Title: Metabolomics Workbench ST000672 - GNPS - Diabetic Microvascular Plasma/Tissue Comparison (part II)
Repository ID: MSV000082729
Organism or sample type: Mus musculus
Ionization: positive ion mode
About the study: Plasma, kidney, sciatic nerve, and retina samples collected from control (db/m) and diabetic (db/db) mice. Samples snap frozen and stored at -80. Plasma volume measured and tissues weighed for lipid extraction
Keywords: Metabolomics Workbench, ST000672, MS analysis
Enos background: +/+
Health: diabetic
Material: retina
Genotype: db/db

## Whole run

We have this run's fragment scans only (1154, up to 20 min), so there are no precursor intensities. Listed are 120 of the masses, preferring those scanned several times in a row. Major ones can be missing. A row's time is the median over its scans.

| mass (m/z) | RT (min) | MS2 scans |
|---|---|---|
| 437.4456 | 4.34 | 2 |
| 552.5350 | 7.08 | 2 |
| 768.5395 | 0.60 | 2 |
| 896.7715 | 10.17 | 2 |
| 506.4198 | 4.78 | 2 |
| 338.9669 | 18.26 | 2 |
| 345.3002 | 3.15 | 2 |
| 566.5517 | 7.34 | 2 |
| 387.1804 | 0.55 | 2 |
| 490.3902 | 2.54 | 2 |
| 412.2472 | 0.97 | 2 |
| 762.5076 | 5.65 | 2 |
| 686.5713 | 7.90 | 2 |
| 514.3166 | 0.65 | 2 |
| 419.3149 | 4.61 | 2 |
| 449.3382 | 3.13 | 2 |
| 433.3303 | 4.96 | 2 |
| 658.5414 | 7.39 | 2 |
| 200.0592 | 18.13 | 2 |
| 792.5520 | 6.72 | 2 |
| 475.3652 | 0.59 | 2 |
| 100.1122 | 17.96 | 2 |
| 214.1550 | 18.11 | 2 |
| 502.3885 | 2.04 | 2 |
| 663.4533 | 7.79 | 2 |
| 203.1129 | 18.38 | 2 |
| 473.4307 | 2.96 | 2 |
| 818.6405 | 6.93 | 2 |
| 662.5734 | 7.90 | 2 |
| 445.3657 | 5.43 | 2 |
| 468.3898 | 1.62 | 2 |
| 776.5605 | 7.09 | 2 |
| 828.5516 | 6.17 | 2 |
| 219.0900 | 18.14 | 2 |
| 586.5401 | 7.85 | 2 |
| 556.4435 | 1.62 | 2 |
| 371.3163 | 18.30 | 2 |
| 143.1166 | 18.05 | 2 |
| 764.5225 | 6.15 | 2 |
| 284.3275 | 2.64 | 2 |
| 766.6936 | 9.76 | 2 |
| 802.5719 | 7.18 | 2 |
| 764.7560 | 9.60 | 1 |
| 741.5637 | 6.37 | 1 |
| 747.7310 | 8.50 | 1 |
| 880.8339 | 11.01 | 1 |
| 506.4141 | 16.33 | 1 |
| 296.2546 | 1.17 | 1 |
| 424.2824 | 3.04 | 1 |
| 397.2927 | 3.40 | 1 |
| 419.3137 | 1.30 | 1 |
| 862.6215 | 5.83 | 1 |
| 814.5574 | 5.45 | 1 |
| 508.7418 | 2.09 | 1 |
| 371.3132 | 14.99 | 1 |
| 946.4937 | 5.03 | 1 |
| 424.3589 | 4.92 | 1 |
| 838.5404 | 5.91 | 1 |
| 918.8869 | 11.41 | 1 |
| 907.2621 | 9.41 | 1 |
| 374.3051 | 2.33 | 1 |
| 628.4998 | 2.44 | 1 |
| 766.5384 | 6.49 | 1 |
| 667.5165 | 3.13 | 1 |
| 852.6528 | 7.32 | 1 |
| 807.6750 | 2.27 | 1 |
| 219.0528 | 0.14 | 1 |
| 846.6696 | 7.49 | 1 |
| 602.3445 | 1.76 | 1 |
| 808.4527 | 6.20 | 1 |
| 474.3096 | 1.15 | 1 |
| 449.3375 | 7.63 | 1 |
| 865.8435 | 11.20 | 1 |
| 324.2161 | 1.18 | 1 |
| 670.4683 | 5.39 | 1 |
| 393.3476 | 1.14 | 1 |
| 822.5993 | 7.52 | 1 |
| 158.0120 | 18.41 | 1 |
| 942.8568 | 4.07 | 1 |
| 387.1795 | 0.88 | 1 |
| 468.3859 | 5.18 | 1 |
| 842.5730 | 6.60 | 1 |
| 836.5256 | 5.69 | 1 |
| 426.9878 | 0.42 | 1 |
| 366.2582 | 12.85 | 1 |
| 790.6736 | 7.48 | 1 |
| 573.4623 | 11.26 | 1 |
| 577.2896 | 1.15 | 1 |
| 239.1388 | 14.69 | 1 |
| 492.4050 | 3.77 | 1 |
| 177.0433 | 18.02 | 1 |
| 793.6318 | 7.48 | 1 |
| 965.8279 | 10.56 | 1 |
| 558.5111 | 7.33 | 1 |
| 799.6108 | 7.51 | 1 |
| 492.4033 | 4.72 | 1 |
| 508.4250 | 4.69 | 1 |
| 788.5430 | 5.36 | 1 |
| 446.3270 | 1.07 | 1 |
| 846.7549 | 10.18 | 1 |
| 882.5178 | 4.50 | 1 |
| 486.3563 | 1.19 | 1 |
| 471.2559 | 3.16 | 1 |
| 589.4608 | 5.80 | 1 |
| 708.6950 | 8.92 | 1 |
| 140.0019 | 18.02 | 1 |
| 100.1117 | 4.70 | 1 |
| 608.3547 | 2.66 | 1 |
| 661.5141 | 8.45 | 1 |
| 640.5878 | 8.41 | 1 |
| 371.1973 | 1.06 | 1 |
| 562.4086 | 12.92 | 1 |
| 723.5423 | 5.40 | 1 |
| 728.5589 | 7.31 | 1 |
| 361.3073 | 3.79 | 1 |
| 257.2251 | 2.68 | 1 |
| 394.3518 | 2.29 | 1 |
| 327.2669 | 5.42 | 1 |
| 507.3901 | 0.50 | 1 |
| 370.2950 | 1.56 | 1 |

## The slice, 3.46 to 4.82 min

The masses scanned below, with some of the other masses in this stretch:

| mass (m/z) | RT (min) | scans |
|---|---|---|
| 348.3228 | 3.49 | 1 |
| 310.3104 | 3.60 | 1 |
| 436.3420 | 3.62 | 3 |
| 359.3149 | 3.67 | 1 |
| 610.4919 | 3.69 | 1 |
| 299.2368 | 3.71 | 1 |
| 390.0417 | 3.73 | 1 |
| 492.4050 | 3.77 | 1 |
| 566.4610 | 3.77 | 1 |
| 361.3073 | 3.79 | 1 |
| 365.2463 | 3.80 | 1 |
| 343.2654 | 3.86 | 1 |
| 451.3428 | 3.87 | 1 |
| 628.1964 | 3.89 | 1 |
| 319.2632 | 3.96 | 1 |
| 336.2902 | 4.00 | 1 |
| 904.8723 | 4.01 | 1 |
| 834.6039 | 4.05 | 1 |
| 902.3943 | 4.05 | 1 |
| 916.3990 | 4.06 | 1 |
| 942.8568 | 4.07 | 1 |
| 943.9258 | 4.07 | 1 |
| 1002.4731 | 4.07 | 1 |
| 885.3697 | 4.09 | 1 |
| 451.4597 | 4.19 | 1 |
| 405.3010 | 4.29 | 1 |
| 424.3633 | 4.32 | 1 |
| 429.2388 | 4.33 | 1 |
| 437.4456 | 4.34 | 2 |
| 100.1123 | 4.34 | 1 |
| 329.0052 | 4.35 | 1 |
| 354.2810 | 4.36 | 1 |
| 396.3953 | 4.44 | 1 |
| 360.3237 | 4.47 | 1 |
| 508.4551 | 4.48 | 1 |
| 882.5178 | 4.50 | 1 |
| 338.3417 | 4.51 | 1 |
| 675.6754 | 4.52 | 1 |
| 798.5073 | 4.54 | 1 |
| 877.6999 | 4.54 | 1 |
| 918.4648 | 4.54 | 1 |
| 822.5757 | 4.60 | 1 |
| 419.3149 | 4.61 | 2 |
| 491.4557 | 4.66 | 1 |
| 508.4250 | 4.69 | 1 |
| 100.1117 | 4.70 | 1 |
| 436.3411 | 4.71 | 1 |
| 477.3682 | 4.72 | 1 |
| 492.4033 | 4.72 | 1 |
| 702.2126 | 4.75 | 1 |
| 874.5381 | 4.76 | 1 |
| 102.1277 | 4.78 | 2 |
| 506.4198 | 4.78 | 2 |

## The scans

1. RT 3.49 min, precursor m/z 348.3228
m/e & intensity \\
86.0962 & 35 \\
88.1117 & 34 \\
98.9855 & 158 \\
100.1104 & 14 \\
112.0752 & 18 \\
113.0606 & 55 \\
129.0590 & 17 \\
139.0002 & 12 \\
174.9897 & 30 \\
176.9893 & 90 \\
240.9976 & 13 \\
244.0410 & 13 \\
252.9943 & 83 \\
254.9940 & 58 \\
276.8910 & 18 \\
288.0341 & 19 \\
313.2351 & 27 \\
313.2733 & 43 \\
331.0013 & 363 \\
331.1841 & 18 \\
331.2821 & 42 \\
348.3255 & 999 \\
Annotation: Fragments with one fitting formula: 113.0606 C6H9O2+, 88.1117 C5H14N+, 86.0962 C5H12N+. No confident formula. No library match.

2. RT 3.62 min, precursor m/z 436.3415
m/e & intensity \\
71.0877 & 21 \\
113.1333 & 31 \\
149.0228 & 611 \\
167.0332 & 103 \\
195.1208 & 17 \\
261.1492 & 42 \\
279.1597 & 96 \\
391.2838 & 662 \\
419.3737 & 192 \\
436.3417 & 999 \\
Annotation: Ion C26H46NO4+, likely [M+NH4]+ of C26H42O4; structure open. Class: Benzene and substituted derivatives.
Peaks:
113.1333: C8H17+
149.0228: C8H5O3+
167.0332: C8H7O4+
279.1597: C16H23O4+ (loss of C10H23N)
391.2838: C24H39O4+ (loss of C2H7N)
436.3417: C26H46NO4+ precursor

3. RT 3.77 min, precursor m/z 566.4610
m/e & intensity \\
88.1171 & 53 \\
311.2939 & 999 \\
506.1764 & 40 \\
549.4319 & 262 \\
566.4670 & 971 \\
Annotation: Ranked ion formulas (unconfirmed): C34H64NO3S+, score 0.57. Assuming C34H64NO3S+: fragments: 549.4319 C34H61O3S+, 311.2939 C20H39O2+. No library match.

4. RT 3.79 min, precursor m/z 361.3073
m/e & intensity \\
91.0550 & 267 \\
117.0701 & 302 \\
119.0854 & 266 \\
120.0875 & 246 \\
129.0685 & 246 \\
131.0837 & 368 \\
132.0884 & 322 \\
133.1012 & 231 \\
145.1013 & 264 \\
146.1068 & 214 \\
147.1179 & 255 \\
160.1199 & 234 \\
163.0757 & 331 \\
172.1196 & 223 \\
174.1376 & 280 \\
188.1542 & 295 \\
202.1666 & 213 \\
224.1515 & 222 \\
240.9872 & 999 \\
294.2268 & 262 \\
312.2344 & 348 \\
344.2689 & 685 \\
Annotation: Fragments with one fitting formula: 147.1179 C11H15+, 145.1013 C11H13+, 133.1012 C10H13+, 119.0854 C9H11+, 117.0701 C9H9+, 91.0550 C7H7+. No confident formula. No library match.

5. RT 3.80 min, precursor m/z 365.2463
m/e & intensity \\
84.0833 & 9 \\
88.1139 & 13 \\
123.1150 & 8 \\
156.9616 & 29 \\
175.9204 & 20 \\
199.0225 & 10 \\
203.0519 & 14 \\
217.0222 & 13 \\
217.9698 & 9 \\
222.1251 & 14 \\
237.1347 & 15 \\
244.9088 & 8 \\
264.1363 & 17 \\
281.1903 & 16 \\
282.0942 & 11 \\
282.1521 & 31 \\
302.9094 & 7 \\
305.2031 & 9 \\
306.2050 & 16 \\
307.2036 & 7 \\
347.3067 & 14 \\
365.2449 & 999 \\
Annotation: Tentative composition C23H34NaO2+. Another ion of the same compound would help confirm this.

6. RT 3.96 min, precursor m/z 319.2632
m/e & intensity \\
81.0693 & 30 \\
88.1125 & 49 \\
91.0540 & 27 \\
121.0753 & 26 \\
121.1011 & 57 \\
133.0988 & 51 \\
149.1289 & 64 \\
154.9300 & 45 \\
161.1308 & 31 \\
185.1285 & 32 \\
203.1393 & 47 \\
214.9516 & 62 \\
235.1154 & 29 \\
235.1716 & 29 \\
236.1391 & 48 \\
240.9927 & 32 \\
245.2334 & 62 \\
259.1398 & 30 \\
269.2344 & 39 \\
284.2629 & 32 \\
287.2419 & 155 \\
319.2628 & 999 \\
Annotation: Tentative composition C21H35O2+.

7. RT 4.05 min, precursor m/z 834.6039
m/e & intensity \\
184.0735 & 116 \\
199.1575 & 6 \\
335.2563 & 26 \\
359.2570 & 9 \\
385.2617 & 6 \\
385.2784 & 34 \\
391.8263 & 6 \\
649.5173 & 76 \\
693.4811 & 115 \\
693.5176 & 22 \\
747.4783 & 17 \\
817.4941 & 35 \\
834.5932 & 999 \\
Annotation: Lipid: PC 40:6 (C48H84NO8P, [M+H]+). Sum composition; the individual chains are not resolved.
Peaks:
184.0735: C5H15NO4P+
359.2570: C23H35O3+
385.2784: C28H35N+•
834.5932: C48H85NO8P+ precursor

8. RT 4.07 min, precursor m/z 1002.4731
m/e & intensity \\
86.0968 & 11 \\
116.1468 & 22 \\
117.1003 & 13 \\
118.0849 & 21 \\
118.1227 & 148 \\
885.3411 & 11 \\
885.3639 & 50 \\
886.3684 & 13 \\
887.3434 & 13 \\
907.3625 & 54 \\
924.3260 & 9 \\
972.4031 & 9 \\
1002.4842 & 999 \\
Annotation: Fragments with one fitting formula: 118.1227 C6H16NO+, 86.0968 C5H12N+. No confident formula. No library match.

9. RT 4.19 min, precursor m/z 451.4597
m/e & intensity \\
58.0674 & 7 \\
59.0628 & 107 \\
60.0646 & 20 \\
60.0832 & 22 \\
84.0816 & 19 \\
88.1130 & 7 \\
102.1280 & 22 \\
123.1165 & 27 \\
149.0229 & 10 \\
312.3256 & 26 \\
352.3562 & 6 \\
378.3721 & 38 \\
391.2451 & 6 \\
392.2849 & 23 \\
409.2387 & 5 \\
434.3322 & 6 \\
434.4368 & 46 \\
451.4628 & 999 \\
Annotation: Ion C29H59N2O+, likely [M+H]+ of C29H58N2O; structure open.
Chance of each structure for C29H58N2O [M+H]+:
CCCCCCCCCCCCCCCCCCCC(=O)NC1CC(C)(C)NC(C)(C)C1 (in silico) (0.22)
something else (0.78)
Peaks:
84.0816: C5H10N+
88.1130: C5H14N+
102.1280: C6H16N+
123.1165: C9H15+
312.3256: C20H42NO+ (loss of C9H17N)
352.3562: C23H46NO+ (loss of C6H13N)
378.3721: C25H48NO+ (loss of C4H11N)
434.4368: C29H56NO+ (loss of NH3)
451.4628: C29H59N2O+ precursor

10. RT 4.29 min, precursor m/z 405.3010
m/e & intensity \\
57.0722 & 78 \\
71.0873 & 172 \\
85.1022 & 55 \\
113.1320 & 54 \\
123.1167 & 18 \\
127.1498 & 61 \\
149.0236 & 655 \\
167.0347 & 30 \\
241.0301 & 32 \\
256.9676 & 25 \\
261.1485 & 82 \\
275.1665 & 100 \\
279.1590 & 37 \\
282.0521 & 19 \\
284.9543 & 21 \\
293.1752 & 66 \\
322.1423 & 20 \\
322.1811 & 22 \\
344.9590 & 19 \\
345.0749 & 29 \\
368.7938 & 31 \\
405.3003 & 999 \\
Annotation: [M+H]+ of C25H40O4; a weak lead is 2-O-(6-methylheptyl) 1-O-nonyl benzene-1,2-dicarboxylate, CCCCCCCCCOC(=O)c1ccccc1C(=O)OCCCCCC(C)C or something close to it.
Peaks:
85.1022: C6H13+
113.1320: C8H17+
149.0236: C8H5O3+
167.0347: C8H7O4+
261.1485: C16H21O3+ (loss of C9H20O)
275.1665: C17H23O3+ (loss of C8H18O)
279.1590: C16H23O4+ (loss of C9H18)
293.1752: C17H25O4+ (loss of C8H16)
405.3003: C25H41O4+ precursor

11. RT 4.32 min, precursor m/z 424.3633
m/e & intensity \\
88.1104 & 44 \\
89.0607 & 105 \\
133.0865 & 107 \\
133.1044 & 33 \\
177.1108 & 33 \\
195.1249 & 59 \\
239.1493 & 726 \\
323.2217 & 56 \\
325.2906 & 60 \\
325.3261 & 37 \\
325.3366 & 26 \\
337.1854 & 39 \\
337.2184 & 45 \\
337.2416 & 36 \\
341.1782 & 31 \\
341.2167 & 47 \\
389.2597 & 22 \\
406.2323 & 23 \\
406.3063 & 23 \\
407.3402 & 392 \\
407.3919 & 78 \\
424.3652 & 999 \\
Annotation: Tentative composition C22H50NO6+.
Chance of each structure for C22H46O6 [M+NH4]+:
Laureth-5, CCCCCCCCCCCCOCCOCCOCCOCCOCCO (0.19)
something else (0.81)
Peaks:
239.1493: C10H23O6+ (loss of C12H27N)
407.3402: C22H47O6+ (loss of NH3)
424.3652: C22H50NO6+ precursor

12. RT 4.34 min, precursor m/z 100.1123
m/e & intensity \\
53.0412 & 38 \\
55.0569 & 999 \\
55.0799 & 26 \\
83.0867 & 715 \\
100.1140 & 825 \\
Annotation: Precursor loses NH3 to 83.0867. Fragments with one fitting formula: 83.0867 C6H11+. No confident formula. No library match.

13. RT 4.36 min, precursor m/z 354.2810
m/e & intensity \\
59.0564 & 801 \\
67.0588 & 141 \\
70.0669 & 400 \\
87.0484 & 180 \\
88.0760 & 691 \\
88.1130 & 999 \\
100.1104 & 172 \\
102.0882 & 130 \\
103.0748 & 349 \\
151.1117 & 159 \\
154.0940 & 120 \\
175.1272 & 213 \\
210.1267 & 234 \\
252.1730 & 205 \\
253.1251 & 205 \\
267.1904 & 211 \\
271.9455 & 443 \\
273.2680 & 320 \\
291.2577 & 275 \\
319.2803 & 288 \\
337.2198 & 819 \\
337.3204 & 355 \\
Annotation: Fragments with one fitting formula: 88.1130 C5H14N+, 88.0760 C4H10NO+. No confident formula. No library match.

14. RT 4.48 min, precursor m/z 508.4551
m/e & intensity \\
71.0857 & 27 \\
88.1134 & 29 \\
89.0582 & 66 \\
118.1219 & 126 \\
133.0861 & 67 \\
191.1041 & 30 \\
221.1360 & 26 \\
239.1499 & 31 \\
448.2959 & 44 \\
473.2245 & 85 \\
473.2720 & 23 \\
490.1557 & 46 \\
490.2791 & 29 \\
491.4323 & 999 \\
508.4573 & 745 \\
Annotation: Ion C28H62NO6+, likely [M+NH4]+ of C28H58O6; structure open. A better scan would help confirm this.
Chance of each structure for C28H58O6 [M+NH4]+:
2-[2-[2-[2-(2-octadecoxyethoxy)ethoxy]ethoxy]ethoxy]ethanol, CCCCCCCCCCCCCCCCCCOCCOCCOCCOCCOCCO (0.44)
something else (0.56)
Peaks:
491.4323: C28H59O6+ (loss of NH3)
508.4573: C28H62NO6+ precursor

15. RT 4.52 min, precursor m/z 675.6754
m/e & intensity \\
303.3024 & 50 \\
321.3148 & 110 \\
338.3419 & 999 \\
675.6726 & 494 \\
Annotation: The ion is C44H87N2O2+.
Peaks:
303.3024: C17H39N2O2+
321.3148: C22H41O+
338.3419: C22H44NO+
675.6726: C44H87N2O2+ precursor

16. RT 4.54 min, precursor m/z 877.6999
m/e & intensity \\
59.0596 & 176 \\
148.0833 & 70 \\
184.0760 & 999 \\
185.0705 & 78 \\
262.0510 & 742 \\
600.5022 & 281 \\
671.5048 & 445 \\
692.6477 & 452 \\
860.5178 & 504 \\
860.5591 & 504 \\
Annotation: Ion C48H98N2O9P+, likely [M+NH4]+ of C48H94NO9P; structure open.

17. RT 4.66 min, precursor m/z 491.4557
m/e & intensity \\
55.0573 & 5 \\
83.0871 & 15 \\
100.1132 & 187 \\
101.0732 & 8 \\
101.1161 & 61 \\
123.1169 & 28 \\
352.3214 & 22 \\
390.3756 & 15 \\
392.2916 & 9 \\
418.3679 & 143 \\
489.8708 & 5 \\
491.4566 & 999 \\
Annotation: [M+H]+ of C31H58N2O2; a weak lead is CCCCCCCCCCCCCCCCCCC1CC(=O)N(C2CC(C)(C)NC(C)(C)C2)C1=O or something close to it.
Peaks:
100.1132: C6H14N+
123.1169: C9H15+
352.3214: C22H42NO2+ (loss of C9H17N)
390.3756: C26H48NO+ (loss of C5H11NO)
418.3679: C27H48NO2+ (loss of C4H11N)
491.4566: C31H59N2O2+ precursor

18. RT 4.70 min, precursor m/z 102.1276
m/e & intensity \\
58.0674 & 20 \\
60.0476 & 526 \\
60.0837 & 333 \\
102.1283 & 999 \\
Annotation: Tentative composition C6H16N+. Possibly formed in the source.

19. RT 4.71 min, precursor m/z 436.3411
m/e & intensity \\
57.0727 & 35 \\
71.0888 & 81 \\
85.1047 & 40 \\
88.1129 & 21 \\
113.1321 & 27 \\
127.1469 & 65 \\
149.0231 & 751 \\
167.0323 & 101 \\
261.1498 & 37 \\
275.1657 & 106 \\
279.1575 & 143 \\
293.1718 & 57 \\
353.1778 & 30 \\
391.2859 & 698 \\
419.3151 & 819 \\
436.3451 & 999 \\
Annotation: Ion C26H46NO4+, likely [M+NH4]+ of C26H42O4; structure open.
Peaks:
149.0231: C8H5O3+
391.2859: C24H39O4+ (loss of C2H7N)
419.3151: C26H43O4+ (loss of NH3)
436.3451: C26H46NO4+ precursor

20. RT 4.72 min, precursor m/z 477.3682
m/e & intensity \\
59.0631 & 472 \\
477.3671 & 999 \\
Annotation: The ion is C28H49N2O4+. Another ion of the same compound would help confirm this.

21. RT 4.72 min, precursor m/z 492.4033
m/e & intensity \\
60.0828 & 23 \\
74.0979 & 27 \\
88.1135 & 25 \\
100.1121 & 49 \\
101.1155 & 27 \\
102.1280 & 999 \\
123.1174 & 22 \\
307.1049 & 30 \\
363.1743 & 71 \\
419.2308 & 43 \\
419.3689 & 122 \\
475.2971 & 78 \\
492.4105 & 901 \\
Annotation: Fragments with one fitting formula: 102.1280 C6H16N+. Ranked ion formulas (unconfirmed): C30H54NO4+, score 0.33. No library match.

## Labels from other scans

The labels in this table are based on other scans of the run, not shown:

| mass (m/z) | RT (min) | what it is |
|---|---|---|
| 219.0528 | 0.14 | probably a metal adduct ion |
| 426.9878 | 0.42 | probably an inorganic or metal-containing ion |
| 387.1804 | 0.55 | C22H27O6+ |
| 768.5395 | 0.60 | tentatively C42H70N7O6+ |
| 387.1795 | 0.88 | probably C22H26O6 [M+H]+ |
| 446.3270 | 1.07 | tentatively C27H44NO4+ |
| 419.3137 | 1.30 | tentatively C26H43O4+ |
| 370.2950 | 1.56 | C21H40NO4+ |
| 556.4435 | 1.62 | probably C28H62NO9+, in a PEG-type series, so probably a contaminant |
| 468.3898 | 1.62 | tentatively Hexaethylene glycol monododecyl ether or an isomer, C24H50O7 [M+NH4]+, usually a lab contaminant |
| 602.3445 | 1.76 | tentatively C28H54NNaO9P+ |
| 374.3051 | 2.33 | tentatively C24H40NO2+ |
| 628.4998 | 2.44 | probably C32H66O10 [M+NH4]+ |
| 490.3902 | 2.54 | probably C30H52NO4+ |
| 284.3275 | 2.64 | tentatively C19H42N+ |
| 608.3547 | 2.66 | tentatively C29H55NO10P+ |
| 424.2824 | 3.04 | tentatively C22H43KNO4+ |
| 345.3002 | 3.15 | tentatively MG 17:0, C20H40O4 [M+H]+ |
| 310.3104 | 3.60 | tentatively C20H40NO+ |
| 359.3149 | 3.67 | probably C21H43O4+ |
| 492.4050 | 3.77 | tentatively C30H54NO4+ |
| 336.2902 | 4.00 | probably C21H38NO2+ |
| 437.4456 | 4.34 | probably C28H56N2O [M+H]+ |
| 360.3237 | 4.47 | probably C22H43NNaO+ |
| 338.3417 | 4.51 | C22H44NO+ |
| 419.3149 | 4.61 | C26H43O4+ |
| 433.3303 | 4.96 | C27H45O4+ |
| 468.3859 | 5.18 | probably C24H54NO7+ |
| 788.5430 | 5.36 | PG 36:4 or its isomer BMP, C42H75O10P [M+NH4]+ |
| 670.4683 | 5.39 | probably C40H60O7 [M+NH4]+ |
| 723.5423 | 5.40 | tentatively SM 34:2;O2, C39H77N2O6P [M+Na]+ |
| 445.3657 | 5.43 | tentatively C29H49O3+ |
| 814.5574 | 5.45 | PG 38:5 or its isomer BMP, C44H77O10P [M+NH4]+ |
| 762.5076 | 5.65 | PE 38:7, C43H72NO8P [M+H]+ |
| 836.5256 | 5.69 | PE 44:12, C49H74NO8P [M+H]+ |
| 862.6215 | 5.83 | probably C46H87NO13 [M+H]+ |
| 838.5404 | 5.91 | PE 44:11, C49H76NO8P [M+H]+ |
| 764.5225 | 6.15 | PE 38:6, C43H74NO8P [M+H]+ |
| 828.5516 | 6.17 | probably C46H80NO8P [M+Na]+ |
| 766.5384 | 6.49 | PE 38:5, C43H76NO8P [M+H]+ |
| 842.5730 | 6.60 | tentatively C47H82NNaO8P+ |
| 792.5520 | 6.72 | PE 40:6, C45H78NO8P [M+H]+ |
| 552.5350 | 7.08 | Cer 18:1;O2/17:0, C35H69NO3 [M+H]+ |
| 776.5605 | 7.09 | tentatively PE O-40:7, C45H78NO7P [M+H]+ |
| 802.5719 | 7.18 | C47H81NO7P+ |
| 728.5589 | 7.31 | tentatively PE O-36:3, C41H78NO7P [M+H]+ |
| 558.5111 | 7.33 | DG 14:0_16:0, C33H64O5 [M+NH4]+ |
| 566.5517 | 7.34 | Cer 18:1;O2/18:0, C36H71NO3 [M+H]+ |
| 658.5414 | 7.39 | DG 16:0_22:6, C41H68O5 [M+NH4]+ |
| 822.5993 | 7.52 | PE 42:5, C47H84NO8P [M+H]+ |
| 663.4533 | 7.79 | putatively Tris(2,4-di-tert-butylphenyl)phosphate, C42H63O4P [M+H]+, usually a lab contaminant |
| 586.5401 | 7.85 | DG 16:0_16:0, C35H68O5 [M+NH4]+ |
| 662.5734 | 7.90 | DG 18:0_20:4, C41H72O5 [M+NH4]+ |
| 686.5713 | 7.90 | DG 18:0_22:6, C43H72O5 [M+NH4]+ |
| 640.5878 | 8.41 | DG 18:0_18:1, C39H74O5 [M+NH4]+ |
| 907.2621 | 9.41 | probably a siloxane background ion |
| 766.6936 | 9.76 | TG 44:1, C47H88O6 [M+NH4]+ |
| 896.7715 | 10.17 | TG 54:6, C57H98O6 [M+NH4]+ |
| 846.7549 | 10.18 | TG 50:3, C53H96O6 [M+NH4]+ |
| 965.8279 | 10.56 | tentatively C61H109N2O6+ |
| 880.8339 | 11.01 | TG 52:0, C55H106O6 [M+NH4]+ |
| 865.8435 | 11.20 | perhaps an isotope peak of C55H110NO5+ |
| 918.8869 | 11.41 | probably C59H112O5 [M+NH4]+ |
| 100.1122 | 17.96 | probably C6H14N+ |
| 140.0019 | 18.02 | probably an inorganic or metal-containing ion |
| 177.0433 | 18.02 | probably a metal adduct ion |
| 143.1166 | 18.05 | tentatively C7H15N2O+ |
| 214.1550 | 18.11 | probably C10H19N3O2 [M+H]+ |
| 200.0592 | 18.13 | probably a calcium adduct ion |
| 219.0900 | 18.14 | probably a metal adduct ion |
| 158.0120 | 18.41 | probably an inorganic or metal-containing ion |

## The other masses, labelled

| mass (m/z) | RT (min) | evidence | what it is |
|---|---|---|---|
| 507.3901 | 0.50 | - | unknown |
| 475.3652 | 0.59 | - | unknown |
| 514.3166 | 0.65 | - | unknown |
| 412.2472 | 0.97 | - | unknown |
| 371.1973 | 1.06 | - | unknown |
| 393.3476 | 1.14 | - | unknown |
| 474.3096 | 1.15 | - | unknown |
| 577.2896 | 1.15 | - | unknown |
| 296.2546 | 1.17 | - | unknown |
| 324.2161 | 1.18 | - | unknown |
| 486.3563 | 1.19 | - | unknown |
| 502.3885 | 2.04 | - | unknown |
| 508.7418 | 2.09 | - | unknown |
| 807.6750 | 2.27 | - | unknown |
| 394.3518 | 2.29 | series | likely a PEG-type polymer or detergent, in a series with steps of C2H4O |
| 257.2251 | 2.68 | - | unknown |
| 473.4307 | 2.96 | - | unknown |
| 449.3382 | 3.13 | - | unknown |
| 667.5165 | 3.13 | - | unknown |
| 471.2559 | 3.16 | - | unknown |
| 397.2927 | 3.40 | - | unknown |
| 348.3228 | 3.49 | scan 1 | unknown |
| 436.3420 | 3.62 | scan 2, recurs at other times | probably C26H42O4 [M+NH4]+ (perhaps background, or a peak's tail) |
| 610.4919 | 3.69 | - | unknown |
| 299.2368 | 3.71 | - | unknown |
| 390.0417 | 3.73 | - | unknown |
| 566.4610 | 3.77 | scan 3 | unknown |
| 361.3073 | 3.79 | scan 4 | unknown |
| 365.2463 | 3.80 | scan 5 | tentatively C23H34NaO2+ |
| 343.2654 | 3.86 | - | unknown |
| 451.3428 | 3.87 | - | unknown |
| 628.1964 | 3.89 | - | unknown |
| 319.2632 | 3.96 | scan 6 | tentatively C21H35O2+ |
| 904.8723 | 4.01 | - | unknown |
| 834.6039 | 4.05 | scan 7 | PC 40:6, C48H84NO8P [M+H]+ |
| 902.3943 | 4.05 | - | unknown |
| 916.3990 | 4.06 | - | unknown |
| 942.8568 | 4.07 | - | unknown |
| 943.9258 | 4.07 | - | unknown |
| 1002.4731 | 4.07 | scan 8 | unknown |
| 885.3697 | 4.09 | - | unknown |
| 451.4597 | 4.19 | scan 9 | probably C29H58N2O [M+H]+ |
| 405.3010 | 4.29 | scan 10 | tentatively 2-O-(6-methylheptyl) 1-O-nonyl benzene-1,2-dicarboxylate or an isomer, C25H40O4 [M+H]+, usually a lab contaminant |
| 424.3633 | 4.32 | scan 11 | tentatively C22H50NO6+ |
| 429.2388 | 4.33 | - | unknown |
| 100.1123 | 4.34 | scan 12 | unknown |
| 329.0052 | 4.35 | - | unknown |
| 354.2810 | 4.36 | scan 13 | unknown |
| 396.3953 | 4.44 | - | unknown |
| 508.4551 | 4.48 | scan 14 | probably C28H58O6 [M+NH4]+ |
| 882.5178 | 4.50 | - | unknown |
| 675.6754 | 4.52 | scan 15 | C44H87N2O2+ |
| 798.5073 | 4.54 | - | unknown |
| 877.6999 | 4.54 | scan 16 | probably C48H94NO9P [M+NH4]+ |
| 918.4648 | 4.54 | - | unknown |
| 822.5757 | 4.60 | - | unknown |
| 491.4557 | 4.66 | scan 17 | tentatively CCCCCCCCCCCCCCCCCCC1CC(=O)N(C2CC(C)(C)NC(C)(C)C2)C1=O or an isomer, C31H58N2O2 [M+H]+, usually a lab contaminant |
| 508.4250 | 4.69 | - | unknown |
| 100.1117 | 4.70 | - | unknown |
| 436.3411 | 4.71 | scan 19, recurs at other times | probably C26H42O4 [M+NH4]+ (perhaps background, or a peak's tail) |
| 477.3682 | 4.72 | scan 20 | probably C28H49N2O4+ |
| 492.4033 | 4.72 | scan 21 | unknown |
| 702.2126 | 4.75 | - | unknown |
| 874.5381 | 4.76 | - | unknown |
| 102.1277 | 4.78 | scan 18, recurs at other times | tentatively C6H16N+ (perhaps background, or a peak's tail) |
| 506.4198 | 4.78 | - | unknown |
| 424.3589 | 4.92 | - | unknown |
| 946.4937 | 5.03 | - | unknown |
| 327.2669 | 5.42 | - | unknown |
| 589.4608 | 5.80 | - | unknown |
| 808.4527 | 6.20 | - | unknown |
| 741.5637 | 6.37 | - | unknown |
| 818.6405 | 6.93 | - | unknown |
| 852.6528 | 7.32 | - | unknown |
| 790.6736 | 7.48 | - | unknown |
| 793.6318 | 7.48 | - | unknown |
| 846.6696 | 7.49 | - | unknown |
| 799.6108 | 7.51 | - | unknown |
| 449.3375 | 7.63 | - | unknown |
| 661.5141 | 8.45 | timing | probably [M+K]+ of the molecule that gives 640.5878 (DG 18:0_18:1) |
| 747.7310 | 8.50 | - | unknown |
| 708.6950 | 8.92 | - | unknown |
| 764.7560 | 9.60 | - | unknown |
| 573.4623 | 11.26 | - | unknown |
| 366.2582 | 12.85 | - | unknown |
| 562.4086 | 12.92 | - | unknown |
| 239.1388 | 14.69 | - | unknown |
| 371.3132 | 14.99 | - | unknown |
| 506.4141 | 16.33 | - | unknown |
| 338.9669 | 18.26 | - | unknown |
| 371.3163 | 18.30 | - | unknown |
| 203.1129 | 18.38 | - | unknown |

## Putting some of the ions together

- At 8.41 min, 2 masses probably come from one molecule, DG 18:0_18:1 (C39H74O5): 640.5878 [M+NH4]+ and 661.5141 [M+K]+.